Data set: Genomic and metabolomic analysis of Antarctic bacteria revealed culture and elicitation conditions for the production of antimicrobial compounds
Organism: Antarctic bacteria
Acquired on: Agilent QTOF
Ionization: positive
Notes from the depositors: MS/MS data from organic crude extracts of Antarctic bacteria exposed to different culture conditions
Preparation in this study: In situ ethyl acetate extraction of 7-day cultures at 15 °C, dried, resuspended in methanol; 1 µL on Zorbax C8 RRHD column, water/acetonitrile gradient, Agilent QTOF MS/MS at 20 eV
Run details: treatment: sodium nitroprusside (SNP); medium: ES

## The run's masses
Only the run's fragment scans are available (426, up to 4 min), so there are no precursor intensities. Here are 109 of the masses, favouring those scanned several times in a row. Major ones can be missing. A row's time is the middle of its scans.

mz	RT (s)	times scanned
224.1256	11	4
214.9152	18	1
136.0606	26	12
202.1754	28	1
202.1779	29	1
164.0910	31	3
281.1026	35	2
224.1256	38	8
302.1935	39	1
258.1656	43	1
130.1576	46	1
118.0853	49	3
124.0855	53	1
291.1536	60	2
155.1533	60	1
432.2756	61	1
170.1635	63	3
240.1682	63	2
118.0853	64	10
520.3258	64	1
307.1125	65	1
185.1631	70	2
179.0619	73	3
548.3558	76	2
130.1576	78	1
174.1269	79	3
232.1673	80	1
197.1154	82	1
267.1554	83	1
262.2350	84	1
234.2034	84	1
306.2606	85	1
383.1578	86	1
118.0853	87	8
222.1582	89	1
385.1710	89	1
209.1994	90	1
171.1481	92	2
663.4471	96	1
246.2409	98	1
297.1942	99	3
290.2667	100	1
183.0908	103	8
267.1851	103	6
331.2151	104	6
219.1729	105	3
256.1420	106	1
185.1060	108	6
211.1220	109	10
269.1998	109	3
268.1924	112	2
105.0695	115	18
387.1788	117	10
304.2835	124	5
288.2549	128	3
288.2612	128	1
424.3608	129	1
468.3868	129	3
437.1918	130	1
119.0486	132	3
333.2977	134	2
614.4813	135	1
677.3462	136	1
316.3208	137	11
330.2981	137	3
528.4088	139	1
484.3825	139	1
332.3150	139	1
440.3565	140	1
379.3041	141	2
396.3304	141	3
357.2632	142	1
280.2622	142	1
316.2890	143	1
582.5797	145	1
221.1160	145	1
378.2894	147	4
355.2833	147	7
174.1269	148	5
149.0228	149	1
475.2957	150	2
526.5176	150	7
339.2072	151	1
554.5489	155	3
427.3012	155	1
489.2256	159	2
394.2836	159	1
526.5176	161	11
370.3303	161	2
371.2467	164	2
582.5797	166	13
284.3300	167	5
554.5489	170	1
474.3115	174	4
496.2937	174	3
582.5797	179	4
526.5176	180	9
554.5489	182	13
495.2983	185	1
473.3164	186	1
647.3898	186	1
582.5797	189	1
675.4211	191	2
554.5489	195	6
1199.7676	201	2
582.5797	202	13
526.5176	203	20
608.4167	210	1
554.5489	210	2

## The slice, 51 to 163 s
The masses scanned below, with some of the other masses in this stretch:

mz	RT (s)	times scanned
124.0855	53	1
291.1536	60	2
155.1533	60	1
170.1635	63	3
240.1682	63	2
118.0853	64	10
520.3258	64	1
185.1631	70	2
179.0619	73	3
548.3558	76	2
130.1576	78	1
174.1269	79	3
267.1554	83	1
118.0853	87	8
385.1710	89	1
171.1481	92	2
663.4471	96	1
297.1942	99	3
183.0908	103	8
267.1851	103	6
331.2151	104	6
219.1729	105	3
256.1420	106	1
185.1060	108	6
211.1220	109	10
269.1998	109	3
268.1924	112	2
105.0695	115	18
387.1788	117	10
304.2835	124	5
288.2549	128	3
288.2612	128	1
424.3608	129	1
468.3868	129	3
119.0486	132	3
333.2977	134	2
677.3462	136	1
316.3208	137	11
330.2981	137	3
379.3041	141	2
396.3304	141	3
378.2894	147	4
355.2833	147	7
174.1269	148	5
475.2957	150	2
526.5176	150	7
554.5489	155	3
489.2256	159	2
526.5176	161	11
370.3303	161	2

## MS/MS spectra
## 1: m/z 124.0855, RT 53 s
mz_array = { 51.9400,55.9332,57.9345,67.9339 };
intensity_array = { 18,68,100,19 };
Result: Reads as inorganic or metal-containing ion. A better scan would help confirm this. Estimated probability 0.75.

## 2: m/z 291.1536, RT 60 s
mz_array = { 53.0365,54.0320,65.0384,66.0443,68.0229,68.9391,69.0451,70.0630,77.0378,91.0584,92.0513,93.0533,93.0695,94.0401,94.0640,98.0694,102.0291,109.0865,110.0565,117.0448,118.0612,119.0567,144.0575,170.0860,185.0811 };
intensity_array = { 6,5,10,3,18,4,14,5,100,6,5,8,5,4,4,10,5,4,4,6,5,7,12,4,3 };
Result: Fragments with one fitting formula: 93.0533 C3H9O3+, 69.0451 C3H5N2+, 68.0229 C2H2N3+. No formula scored well. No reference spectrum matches.

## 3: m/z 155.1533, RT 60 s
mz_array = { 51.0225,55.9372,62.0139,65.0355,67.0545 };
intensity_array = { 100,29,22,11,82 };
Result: C9H19N2+; most likely C9H18N2 as [M+H]+. No structure assigned. Estimated probability 0.71.
Assigned peaks: 51.0225 C4H3+; 67.0545 C5H7+ loss of C4H12N2
Ranked candidates for C9H18N2 [M+H]+: non-4-yne-1,7-diamine, CCC(N)CC#CCCCN: 0.15; 4,5-dipropyl-4,5-dihydro-1H-imidazole, CCCC1N=CNC1CCC: 0.04; something else: 0.81

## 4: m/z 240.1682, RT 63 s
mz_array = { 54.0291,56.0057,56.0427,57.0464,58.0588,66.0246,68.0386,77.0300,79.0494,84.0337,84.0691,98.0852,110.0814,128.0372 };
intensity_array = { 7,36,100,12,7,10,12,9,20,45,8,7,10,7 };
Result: Tentative composition C12H22N3O2+. A better scan would help confirm this. Some main peaks are unassigned, so the spectrum may be mixed.

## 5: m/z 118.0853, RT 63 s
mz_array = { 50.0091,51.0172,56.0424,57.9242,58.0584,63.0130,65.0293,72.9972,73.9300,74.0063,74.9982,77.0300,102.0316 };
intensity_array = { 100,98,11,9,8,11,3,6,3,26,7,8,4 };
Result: Tentative composition C5H12NO2+. A better scan would help confirm this. Some main peaks are unassigned, so the spectrum may be mixed.

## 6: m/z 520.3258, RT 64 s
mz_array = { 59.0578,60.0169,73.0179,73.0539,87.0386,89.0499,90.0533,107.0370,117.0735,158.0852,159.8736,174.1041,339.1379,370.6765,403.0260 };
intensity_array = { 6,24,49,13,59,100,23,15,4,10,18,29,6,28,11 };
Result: Tentative composition C22H50NO12+. A better scan would help confirm this. Some main peaks are unassigned, so the spectrum may be mixed.

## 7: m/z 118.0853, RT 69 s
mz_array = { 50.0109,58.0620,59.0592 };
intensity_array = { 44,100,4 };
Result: Tentative composition C5H12NO2+. Some main peaks are unassigned, so the spectrum may be mixed.

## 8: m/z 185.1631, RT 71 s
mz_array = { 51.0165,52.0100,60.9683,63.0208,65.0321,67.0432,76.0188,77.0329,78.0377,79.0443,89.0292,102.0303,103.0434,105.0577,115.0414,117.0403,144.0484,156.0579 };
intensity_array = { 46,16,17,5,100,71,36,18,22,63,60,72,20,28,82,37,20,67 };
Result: Tentative composition C10H21N2O+. A better scan would help confirm this. Some main peaks are unassigned, so the spectrum may be mixed.

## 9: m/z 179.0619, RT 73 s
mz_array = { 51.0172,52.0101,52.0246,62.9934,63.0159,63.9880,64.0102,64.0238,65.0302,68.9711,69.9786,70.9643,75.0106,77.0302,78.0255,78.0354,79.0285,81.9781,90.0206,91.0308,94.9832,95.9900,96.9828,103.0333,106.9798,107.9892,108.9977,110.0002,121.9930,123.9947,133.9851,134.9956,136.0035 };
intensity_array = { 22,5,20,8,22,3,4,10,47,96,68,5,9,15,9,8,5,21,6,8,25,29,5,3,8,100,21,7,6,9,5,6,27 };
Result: Tentative composition C9H11N2S+. A better scan would help confirm this. Some main peaks are unassigned, so the spectrum may be mixed.

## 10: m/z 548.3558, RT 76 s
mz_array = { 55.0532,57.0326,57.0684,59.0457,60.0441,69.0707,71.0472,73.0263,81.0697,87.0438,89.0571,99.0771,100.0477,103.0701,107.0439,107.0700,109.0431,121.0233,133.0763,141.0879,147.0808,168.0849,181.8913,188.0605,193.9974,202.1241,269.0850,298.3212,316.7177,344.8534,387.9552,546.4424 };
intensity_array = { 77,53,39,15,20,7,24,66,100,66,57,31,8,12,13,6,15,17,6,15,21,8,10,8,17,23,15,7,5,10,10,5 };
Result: Fragments with one fitting formula: 107.0700 C4H11O3+, 87.0438 C4H7O2+, 69.0707 C5H9+, 60.0441 C2H6NO+, 57.0684 C4H9+, 57.0326 C3H5O+, 55.0532 C4H7+. No formula scored well. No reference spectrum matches.

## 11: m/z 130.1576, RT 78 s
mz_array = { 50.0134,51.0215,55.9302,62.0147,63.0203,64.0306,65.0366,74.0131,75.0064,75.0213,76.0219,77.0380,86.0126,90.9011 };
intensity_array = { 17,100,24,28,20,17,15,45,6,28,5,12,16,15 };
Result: Tentative composition C8H20N+. A better scan would help confirm this. Some main peaks are unassigned, so the spectrum may be mixed.

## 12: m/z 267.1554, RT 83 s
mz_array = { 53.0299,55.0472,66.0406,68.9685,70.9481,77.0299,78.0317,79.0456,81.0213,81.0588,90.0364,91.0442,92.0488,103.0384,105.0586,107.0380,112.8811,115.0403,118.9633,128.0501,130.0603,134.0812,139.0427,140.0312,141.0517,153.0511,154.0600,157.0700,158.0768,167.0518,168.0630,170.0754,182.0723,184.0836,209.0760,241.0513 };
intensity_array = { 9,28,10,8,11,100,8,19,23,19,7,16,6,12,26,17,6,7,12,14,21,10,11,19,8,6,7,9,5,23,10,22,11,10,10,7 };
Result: Tentative composition C15H23O4+. A better scan would help confirm this. Some main peaks are unassigned, so the spectrum may be mixed.

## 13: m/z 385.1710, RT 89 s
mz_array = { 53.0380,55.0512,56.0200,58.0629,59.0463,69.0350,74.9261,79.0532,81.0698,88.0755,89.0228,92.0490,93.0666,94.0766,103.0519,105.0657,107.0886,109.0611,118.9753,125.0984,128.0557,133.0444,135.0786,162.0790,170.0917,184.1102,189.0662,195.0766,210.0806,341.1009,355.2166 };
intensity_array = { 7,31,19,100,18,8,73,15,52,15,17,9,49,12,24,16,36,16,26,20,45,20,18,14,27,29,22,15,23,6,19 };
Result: Fragments with one fitting formula: 89.0228 C3H5O3+, 88.0755 C4H10NO+, 81.0698 C6H9+. No formula scored well. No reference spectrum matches.

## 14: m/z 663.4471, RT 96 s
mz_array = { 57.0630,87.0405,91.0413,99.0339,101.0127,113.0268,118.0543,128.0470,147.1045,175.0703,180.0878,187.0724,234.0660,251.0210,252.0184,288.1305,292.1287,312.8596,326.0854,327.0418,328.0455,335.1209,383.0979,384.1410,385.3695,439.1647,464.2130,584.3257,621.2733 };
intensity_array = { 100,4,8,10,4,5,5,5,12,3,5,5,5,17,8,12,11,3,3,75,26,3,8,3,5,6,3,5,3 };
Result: Tentative composition C42H64O4P+. A better scan would help confirm this. Some main peaks are unassigned, so the spectrum may be mixed.

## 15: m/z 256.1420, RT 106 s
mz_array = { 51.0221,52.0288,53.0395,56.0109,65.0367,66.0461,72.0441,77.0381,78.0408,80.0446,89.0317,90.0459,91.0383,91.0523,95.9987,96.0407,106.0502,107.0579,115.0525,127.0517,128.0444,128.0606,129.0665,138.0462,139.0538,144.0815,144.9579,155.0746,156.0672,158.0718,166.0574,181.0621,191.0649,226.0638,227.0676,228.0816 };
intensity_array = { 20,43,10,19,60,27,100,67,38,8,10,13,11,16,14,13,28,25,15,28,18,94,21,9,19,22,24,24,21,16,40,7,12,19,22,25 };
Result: Fragments with one fitting formula: 91.0383 C3H7O3+, 72.0441 C3H6NO+, 53.0395 C4H5+. No formula scored well. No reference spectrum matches.

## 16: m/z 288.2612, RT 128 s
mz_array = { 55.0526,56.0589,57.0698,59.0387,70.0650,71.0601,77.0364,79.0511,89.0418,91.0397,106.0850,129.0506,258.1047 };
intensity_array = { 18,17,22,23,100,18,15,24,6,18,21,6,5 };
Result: Fragments with one fitting formula: 106.0850 C4H12NO2+, 71.0601 C3H7N2+, 70.0650 C4H8N+, 57.0698 C4H9+, 55.0526 C4H7+. No formula scored well. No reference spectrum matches.

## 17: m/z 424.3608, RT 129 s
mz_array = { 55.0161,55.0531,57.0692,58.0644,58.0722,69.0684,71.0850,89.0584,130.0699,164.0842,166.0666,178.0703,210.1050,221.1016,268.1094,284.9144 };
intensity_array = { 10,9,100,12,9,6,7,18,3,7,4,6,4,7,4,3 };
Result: [M+NH4]+ of C22H46O6; probably Laureth-5, CCCCCCCCCCCCOCCOCCOCCOCCOCCO or a near isomer. Estimated probability 0.81.
Assigned peaks: 55.0161 C3H3O+; 55.0531 C4H7+; 57.0692 C4H9+; 69.0684 C5H9+; 71.0850 C5H11+

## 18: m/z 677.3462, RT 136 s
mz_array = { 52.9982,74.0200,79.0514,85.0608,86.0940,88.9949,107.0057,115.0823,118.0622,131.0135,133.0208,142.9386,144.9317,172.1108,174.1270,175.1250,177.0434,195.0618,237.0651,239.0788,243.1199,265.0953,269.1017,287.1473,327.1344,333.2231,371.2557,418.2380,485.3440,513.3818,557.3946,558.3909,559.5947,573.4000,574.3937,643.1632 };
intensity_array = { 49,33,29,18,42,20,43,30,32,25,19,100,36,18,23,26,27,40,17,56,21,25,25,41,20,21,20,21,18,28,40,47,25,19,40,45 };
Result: Tentative composition C32H54KN4O9+. Another ion of the same compound would help confirm this. Estimated probability 0.64.
Assigned peaks: 142.9386 C2KO5+; 172.1108 C12H14N+; 174.1270 C12H16N+; 557.3946 C28H53N4O7+

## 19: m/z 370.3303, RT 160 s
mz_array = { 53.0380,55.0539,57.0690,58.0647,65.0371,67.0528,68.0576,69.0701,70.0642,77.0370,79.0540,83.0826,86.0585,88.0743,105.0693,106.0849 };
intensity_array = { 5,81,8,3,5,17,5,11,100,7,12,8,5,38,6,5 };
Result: Probably FA 18:1 amide of diethanolamine, C22H43NO3, as [M+H]+. Estimated probability 0.75.
Assigned peaks: 53.0380 C4H5+; 55.0539 C4H7+; 57.0690 C4H9+; 65.0371 C5H5+; 67.0528 C5H7+; 69.0701 C5H9+; 70.0642 C4H8N+; 77.0370 C6H5+; 79.0540 C6H7+; 86.0585 C4H8NO+; 88.0743 C4H10NO+; 105.0693 C8H9+; 106.0849 C4H12NO2+

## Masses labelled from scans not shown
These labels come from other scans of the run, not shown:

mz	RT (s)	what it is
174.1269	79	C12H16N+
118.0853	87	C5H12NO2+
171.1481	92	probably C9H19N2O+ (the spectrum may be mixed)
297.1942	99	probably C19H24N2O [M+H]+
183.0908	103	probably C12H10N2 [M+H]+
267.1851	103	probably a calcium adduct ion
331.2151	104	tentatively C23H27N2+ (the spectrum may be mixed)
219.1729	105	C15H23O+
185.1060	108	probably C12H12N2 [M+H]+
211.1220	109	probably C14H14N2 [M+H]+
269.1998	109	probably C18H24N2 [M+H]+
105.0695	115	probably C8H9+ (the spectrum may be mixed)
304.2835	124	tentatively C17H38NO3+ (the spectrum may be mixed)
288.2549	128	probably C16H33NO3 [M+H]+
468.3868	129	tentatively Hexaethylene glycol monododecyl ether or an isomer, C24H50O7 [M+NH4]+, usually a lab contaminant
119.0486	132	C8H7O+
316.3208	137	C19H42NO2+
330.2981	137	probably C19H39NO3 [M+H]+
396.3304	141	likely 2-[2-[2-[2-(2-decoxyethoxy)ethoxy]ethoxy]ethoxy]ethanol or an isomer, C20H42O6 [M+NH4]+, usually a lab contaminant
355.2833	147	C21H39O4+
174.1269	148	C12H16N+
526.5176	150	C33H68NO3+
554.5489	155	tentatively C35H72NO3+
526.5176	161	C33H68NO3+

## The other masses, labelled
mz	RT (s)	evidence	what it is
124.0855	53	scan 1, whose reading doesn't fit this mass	unlabelled
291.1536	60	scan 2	unlabelled
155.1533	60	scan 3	probably C9H18N2 [M+H]+
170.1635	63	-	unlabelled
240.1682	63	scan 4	tentatively C12H22N3O2+ (the spectrum may be mixed)
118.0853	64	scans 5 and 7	tentatively C5H12NO2+ (the spectrum may be mixed)
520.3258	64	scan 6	tentatively C22H50NO12+ (the spectrum may be mixed)
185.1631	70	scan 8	tentatively C10H21N2O+ (the spectrum may be mixed)
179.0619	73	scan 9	tentatively C9H11N2S+ (the spectrum may be mixed)
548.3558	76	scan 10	unlabelled
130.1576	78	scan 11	tentatively C8H20N+ (the spectrum may be mixed)
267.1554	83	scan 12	tentatively C15H23O4+ (the spectrum may be mixed)
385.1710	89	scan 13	unlabelled
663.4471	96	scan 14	tentatively C42H64O4P+ (the spectrum may be mixed)
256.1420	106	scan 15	unlabelled
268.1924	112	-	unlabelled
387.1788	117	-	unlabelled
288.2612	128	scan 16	unlabelled
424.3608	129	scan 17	likely Laureth-5 or an isomer, C22H46O6 [M+NH4]+, usually a lab contaminant
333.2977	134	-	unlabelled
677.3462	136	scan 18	tentatively C32H54KN4O9+
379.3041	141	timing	probably [M+H]+ of the molecule that gives 396.3304 (C20H42O6), usually a lab contaminant
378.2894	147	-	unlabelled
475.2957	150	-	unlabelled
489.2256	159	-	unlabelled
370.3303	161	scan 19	likely FA 18:1 amide of diethanolamine, C22H43NO3 [M+H]+, usually a lab contaminant

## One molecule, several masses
- At 141 s, 2 masses probably come from one molecule, likely 2-[2-[2-[2-(2-decoxyethoxy)ethoxy]ethoxy]ethoxy]ethanol or an isomer (C20H42O6), usually a lab contaminant: 396.3304 [M+NH4]+ and 379.3041 [M+H]+.